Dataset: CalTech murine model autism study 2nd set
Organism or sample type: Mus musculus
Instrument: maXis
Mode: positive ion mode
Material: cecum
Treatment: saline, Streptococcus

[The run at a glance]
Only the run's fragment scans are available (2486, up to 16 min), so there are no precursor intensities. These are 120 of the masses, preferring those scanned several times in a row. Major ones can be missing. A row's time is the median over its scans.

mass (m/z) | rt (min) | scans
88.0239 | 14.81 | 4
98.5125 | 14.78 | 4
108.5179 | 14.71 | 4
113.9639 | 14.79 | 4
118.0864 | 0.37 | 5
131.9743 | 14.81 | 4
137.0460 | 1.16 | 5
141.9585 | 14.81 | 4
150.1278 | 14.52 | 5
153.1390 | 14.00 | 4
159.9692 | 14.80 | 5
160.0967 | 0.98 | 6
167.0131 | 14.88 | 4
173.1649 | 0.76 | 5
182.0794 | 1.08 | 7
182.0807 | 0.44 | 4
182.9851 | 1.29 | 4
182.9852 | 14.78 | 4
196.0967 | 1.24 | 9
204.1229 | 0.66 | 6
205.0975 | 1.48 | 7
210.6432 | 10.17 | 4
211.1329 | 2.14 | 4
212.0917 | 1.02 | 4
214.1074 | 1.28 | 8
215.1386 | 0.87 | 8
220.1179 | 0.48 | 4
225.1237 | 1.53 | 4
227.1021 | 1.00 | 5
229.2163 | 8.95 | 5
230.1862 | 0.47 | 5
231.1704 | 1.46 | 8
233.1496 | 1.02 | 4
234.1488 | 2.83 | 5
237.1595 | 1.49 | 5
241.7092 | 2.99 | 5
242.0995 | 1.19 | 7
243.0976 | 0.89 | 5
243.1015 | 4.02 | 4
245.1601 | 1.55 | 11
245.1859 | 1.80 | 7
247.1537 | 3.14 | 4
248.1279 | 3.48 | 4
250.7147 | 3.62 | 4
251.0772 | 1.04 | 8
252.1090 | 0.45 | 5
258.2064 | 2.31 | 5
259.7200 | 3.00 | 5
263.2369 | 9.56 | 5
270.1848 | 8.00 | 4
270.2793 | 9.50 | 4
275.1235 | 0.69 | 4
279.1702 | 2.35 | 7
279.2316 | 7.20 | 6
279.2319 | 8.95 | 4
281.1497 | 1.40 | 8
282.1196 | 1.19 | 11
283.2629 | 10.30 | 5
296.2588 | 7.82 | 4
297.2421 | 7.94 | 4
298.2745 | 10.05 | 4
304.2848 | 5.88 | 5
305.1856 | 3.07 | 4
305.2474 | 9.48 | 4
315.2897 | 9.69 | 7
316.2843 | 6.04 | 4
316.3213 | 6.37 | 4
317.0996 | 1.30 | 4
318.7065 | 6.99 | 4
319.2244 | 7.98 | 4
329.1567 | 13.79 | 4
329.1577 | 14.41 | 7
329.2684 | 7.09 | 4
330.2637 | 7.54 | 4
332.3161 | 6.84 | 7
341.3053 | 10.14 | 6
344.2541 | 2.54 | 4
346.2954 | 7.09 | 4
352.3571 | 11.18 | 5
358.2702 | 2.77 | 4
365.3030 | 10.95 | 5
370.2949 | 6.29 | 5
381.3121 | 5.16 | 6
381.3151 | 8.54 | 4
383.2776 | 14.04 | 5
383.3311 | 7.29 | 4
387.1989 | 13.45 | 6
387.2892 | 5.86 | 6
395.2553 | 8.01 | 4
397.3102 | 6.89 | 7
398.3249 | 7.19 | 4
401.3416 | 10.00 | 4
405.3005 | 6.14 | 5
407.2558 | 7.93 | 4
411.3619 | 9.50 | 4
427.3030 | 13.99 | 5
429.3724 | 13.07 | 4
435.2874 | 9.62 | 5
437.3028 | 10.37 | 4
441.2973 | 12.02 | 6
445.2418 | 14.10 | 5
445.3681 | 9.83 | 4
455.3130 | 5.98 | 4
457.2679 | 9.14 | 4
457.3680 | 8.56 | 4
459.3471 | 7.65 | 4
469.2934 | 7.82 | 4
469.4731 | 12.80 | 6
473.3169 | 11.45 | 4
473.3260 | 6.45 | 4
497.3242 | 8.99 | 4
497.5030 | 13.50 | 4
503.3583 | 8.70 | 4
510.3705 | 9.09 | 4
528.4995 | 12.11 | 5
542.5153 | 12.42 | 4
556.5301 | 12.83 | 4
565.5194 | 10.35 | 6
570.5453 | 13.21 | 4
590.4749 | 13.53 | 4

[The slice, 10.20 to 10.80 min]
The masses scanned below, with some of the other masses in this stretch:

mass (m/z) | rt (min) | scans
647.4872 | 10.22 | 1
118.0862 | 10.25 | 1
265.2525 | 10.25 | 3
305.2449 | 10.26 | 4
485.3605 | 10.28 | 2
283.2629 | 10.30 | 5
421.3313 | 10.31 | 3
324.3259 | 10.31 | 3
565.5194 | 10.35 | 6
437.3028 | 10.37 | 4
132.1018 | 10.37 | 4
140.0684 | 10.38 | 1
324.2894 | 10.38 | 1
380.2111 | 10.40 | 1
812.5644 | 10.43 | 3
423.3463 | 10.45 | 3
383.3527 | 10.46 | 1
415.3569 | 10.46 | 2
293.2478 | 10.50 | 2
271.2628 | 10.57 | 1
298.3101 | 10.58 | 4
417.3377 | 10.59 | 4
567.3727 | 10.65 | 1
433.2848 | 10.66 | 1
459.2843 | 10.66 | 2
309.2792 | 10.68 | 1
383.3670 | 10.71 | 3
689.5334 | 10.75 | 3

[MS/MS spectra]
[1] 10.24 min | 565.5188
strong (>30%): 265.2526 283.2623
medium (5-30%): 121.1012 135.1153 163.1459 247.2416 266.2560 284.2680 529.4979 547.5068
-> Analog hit: DG 36:2 | [M+H]+ | delta -56.0262 | -C3H4O. Formula C36H68O4, [M+H]+. Treat the relationship as a lead only.
Peak formulas, by exact mass: 121.1012 = C9H13+; 247.2416 = C18H31+; 265.2526 = C18H33O+; 283.2623 = C18H35O2+; 529.4979 = C36H65O2+ loss of 2 H2O; 547.5068 = C36H67O3+ loss of H2O

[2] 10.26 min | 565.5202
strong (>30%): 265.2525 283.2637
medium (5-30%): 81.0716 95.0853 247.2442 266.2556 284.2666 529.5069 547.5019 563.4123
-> Composition C36H69O4+; not identified further. Confidence 1.00.
Peak formulas, by exact mass: 95.0853 = C7H11+; 247.2442 = C18H31+; 265.2525 = C18H33O+; 283.2637 = C18H35O2+

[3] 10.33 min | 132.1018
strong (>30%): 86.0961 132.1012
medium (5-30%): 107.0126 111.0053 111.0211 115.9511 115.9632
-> [M+H]+ of C6H13NO2; a weak lead is Leucine, CC(C)CC(N)C(=O)O or something close to it. A better scan would help confirm this. Confidence 0.52.
Peak formulas, by exact mass: 86.0961 = C5H12N+ loss of CH2O2; 132.1012 = C6H14NO2+ (precursor)

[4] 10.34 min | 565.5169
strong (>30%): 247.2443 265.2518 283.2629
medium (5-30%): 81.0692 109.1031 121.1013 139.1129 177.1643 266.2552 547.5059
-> Composition C36H69O4+; not identified further. Confidence 1.00.
Peak formulas, by exact mass: 81.0692 = C6H9+; 121.1013 = C9H13+; 139.1129 = C9H15O+; 177.1643 = C13H21+; 247.2443 = C18H31+; 265.2518 = C18H33O+; 283.2629 = C18H35O2+; 547.5059 = C36H67O3+ loss of H2O

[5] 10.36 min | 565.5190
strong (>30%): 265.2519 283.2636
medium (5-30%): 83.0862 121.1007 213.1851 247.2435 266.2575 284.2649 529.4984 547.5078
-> Composition C36H69O4+; not identified further. Confidence 1.00. Class: Fatty Acyls.
Peak formulas, by exact mass: 83.0862 = C6H11+; 121.1007 = C9H13+; 213.1851 = C13H25O2+; 247.2435 = C18H31+; 265.2519 = C18H33O+; 283.2636 = C18H35O2+; 529.4984 = C36H65O2+ loss of 2 H2O; 547.5078 = C36H67O3+ loss of H2O

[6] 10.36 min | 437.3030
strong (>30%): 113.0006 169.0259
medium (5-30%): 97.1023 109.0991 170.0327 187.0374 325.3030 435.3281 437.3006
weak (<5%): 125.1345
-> Tentative composition C22H46O6P+. Confidence 0.62.
Peak formulas, by exact mass: 97.1023 = C7H13+; 113.0006 = CH6O4P+; 169.0259 = C4H10O5P+; 187.0374 = C4H12O6P+; 437.3006 = C22H46O6P+ (precursor)
Chance of each structure for C22H45O6P [M+H]+: 2-[2-[(Z)-octadec-9-enoxy]ethoxy]ethyl dihydrogen phosphate, CCCCCCCCC=CCCCCCCCCOCCOCCOP(=O)(O)O: 20%; 2-(2-octadec-1-enoxyethoxy)ethyl dihydrogen phosphate, CCCCCCCCCCCCCCCCC=COCCOCCOP(=O)(O)O: 13%; CCCCCCCCC=CCCCCCCCCOC(C(CO)OC)P(=O)(O)O: 13%; something else: 54%

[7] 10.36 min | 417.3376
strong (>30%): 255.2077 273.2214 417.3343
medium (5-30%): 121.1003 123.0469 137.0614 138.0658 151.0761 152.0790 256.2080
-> Composition C27H45O3+; not identified further.

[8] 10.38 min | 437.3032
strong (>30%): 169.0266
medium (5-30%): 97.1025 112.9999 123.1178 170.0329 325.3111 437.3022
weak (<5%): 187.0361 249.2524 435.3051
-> Small ions: 123.1178 C9H15+, 97.1025 C7H13+. Candidate ion formulas, none certain: C22H46O6P+, score 0.41.

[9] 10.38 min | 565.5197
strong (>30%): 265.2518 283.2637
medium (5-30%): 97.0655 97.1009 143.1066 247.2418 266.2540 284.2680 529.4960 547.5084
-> Composition C36H69O4+; not identified further. Confidence 1.00.
Peak formulas, by exact mass: 97.0655 = C6H9O+; 97.1009 = C7H13+; 143.1066 = C8H15O2+; 247.2418 = C18H31+; 265.2518 = C18H33O+; 283.2637 = C18H35O2+; 529.4960 = C36H65O2+ loss of 2 H2O; 547.5084 = C36H67O3+ loss of H2O

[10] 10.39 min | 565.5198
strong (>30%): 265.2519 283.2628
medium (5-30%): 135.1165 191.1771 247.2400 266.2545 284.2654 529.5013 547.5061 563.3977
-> Composition C36H69O4+; not identified further. Confidence 1.00.
Peak formulas, by exact mass: 135.1165 = C10H15+; 265.2519 = C18H33O+; 283.2628 = C18H35O2+; 529.5013 = C36H65O2+ loss of 2 H2O; 547.5061 = C36H67O3+ loss of H2O

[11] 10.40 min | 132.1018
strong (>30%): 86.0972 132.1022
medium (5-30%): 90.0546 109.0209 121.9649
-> Ion C6H14NO2+, likely [M+H]+ of C6H13NO2; structure open. Confidence 0.97.
Peak formulas, by exact mass: 86.0972 = C5H12N+ loss of CH2O2; 90.0546 = C3H8NO2+ loss of C3H6; 132.1022 = C6H14NO2+ (precursor)

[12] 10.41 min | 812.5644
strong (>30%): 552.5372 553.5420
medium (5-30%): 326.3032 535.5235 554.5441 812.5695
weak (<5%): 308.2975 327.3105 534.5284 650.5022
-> Ion C41H83NO12P+, likely [M+H]+ of C41H82NO12P; structure open. Confidence 0.82.
Peak formulas, by exact mass: 308.2975 = C20H38NO+; 534.5284 = C35H68NO2+; 535.5235 = C39H67+; 552.5372 = C35H70NO3+; 650.5022 = C38H68NO7+; 812.5695 = C41H83NO12P+ (precursor)

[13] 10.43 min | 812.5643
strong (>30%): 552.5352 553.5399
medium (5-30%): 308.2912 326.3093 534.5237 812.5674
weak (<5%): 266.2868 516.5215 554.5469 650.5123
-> Ion C41H83NO12P+, likely [M+H]+ of C41H82NO12P; structure open. Confidence 0.82.
Peak formulas, by exact mass: 534.5237 = C35H68NO2+; 552.5352 = C35H70NO3+; 650.5123 = C35H73NO7P+; 812.5674 = C41H83NO12P+ (precursor)

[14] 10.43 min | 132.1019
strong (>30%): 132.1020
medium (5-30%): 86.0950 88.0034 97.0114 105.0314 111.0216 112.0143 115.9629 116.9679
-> Tentative composition C6H14NO2+. A better scan would help confirm this.

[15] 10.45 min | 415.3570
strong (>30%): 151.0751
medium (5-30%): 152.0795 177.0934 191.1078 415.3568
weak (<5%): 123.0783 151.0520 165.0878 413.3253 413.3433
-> Tentative composition C28H47O2+. A better scan would help confirm this. Confidence 0.79.
Peak formulas, by exact mass: 151.0751 = C9H11O2+; 191.1078 = C12H15O2+; 415.3568 = C28H47O2+ (precursor)
Chance of each structure for C28H46O2 [M+H]+: CC(C)=CCCC(C)CCCC(C)CCCC1(C)CCc2cc(O)c(C)c(C)c2O1: 10%; CC(=CCCC1(C)CCc2cc(O)c(C)c(C)c2O1)CCCC(C)CCCC(C)C: 9%; CC(=CCCC(C)CCCC1(C)CCc2cc(O)c(C)c(C)c2O1)CCCC(C)C: 7%; CC(=CCCC(C)CCCC1(C)CCc2c(C)c(O)cc(C)c2O1)CCCC(C)C: 6%; CC(C)=CCCC(C)CCCC(C)CCCC1(C)CCc2c(C)c(O)cc(C)c2O1: 5%; something else: 63%

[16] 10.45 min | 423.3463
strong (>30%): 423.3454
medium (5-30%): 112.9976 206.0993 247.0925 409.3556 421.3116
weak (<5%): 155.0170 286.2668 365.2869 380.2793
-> Composition C24H48NaO4+; not identified further. This ion alone may not settle the call.

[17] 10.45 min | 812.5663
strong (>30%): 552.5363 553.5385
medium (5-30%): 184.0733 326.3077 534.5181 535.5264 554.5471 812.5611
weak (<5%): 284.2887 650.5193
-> Ion C41H83NO12P+, likely [M+H]+ of C41H82NO12P; structure open. Confidence 0.82.
Peak formulas, by exact mass: 184.0733 = C5H15NO4P+; 326.3077 = C20H40NO2+; 535.5264 = C39H67+; 552.5363 = C35H70NO3+; 650.5193 = C35H72NO9+; 812.5611 = C41H83NO12P+ (precursor)

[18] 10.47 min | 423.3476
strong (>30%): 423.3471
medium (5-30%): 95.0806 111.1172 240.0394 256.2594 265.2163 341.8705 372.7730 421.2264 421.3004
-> Tentative composition C24H48NaO4+. This ion alone may not settle the call.

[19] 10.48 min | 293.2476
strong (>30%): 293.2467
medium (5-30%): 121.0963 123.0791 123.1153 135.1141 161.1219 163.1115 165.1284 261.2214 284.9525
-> Composition C19H33O2+; not identified further.

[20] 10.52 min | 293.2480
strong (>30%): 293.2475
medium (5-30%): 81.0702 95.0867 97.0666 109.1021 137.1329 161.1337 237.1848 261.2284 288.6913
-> Composition C19H33O2+; not identified further.

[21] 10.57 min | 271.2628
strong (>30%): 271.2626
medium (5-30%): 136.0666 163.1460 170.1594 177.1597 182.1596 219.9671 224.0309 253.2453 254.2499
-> Tentative composition C17H35O2+. A better scan would help confirm this.

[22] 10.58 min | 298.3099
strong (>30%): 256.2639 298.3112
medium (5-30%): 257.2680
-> Ion C19H40NO+, likely [M+H]+ of C19H39NO; structure open. A better scan would help confirm this. Confidence 0.92.
Peak formulas, by exact mass: 256.2639 = C16H34NO+ loss of C3H6; 298.3112 = C19H40NO+ (precursor)

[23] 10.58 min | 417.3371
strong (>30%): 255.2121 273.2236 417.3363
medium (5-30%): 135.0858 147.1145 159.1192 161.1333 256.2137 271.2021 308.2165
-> [M+H]+ of C27H44O3; a weak lead is Tigogenin, CC1CCC2(OC1)OC1CC3C4CCC5CC(O)CCC5(C)C4CCC3(C)C1C2C or something close to it. Confidence 0.54.
Peak formulas, by exact mass: 161.1333 = C12H17+; 255.2121 = C19H27+; 273.2236 = C19H29O+
Chance of each structure for C27H44O3 [M+H]+: Tigogenin, CC1CCC2(OC1)OC1CC3C4CCC5CC(O)CCC5(C)C4CCC3(C)C1C2C: 25%; CC1CCC2(OC1)OC1CC3C4CCC5CCC(O)CC5(C)C4CCC3(C)C1C2C: 10%; CC1=C(CCC(C)CO)OC2CC3C4CCC5CC(O)CCC5(C)C4CCC3(C)C12: 6%; CC1CCC2(OC1)OC1CC3C4CCC5CCCCC5(C)C4CC(O)C3(C)C1C2C: 5%; CC1CCC2(OC1)OC1CC3C4CCC5C(O)CCCC5(C)C4CCC3(C)C1C2C: 4%; something else: 50%

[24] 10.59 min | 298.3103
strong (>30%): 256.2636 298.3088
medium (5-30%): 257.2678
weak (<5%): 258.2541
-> Ion C19H40NO+, likely [M+H]+ of C19H39NO; structure open. Confidence 0.92. Class: Fatty Acyls. A better scan would help confirm this.
Peak formulas, by exact mass: 256.2636 = C16H34NO+ loss of C3H6; 298.3088 = C19H40NO+ (precursor)

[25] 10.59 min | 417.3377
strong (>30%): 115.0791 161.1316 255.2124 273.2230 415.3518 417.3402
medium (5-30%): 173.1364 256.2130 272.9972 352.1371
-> Composition C27H45O3+; not identified further.

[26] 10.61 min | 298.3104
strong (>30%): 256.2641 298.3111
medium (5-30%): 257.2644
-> Ion C19H40NO+, likely [M+H]+ of C19H39NO; structure open. A better scan would help confirm this. Confidence 0.92.
Peak formulas, by exact mass: 256.2641 = C16H34NO+ loss of C3H6; 298.3111 = C19H40NO+ (precursor)

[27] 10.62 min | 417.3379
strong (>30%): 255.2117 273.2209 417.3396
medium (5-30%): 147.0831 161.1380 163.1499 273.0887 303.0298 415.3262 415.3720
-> Composition C27H45O3+; not identified further.

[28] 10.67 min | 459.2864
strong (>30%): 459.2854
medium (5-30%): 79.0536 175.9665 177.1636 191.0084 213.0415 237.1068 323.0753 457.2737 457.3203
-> No annotation.

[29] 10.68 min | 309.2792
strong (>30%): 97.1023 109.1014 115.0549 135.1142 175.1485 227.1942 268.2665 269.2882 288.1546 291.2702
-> Composition C20H37O2+; not identified further. Some main peaks are unassigned, so the spectrum may be mixed.

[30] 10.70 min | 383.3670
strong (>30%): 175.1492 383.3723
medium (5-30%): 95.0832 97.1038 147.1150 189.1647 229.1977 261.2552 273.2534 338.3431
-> No confident match or formula.

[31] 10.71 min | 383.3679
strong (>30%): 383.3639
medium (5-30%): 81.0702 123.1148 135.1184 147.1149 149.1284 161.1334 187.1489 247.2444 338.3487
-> Neutral losses: CH3NO to 338.3487. Small ions: 161.1334 C12H17+, 149.1284 C6H17N2O2+, 81.0702 C6H9+.

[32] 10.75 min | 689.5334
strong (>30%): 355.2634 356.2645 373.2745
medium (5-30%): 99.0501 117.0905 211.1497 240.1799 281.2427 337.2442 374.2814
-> Tentative composition C42H73O7+. Confidence 0.59.
Peak formulas, by exact mass: 117.0905 = C6H13O2+; 211.1497 = C16H19+; 355.2634 = C24H35O2+; 373.2745 = C24H37O3+; 374.2814 = C24H38O3+•

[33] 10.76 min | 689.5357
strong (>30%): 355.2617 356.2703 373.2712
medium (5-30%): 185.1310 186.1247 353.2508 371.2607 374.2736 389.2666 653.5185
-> Tentative composition C42H73O7+. Confidence 0.78.
Peak formulas, by exact mass: 353.2508 = C24H33O2+; 355.2617 = C24H35O2+; 356.2703 = C24H36O2+•; 371.2607 = C24H35O3+; 389.2666 = C24H37O4+; 653.5185 = C42H69O5+ loss of 2 H2O

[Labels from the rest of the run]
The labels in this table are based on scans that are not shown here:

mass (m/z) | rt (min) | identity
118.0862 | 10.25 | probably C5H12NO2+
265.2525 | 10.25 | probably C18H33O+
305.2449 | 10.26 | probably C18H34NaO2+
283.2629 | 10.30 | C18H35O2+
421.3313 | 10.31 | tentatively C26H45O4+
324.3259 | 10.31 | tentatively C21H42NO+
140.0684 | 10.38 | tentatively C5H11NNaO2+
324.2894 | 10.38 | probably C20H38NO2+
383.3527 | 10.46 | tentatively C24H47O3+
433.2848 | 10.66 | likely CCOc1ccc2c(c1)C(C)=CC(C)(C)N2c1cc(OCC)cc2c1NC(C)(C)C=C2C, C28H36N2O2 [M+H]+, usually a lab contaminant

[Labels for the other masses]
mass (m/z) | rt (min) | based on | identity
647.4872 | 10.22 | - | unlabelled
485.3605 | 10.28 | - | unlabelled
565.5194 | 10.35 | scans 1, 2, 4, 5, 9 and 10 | probably C36H68O4 [M+H]+
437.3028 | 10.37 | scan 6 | tentatively C22H46O6P+
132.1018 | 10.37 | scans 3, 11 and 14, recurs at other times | tentatively Leucine or an isomer, C6H13NO2 [M+H]+ (perhaps background, or a peak's tail)
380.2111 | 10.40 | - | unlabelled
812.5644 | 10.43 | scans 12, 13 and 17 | probably C41H82NO12P [M+H]+
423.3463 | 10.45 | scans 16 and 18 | probably C24H48NaO4+
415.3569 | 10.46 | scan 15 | tentatively C28H47O2+
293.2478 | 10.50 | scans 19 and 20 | probably C19H33O2+
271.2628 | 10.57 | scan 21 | tentatively C17H35O2+
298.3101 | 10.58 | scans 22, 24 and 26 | probably C19H39NO [M+H]+
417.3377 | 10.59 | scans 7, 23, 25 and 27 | tentatively Tigogenin or an isomer, C27H44O3 [M+H]+
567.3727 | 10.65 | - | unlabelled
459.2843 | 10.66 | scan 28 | unlabelled
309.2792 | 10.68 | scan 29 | probably C20H37O2+ (the spectrum may be mixed)
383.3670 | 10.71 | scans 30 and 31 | unlabelled
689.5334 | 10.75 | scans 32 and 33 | tentatively C42H73O7+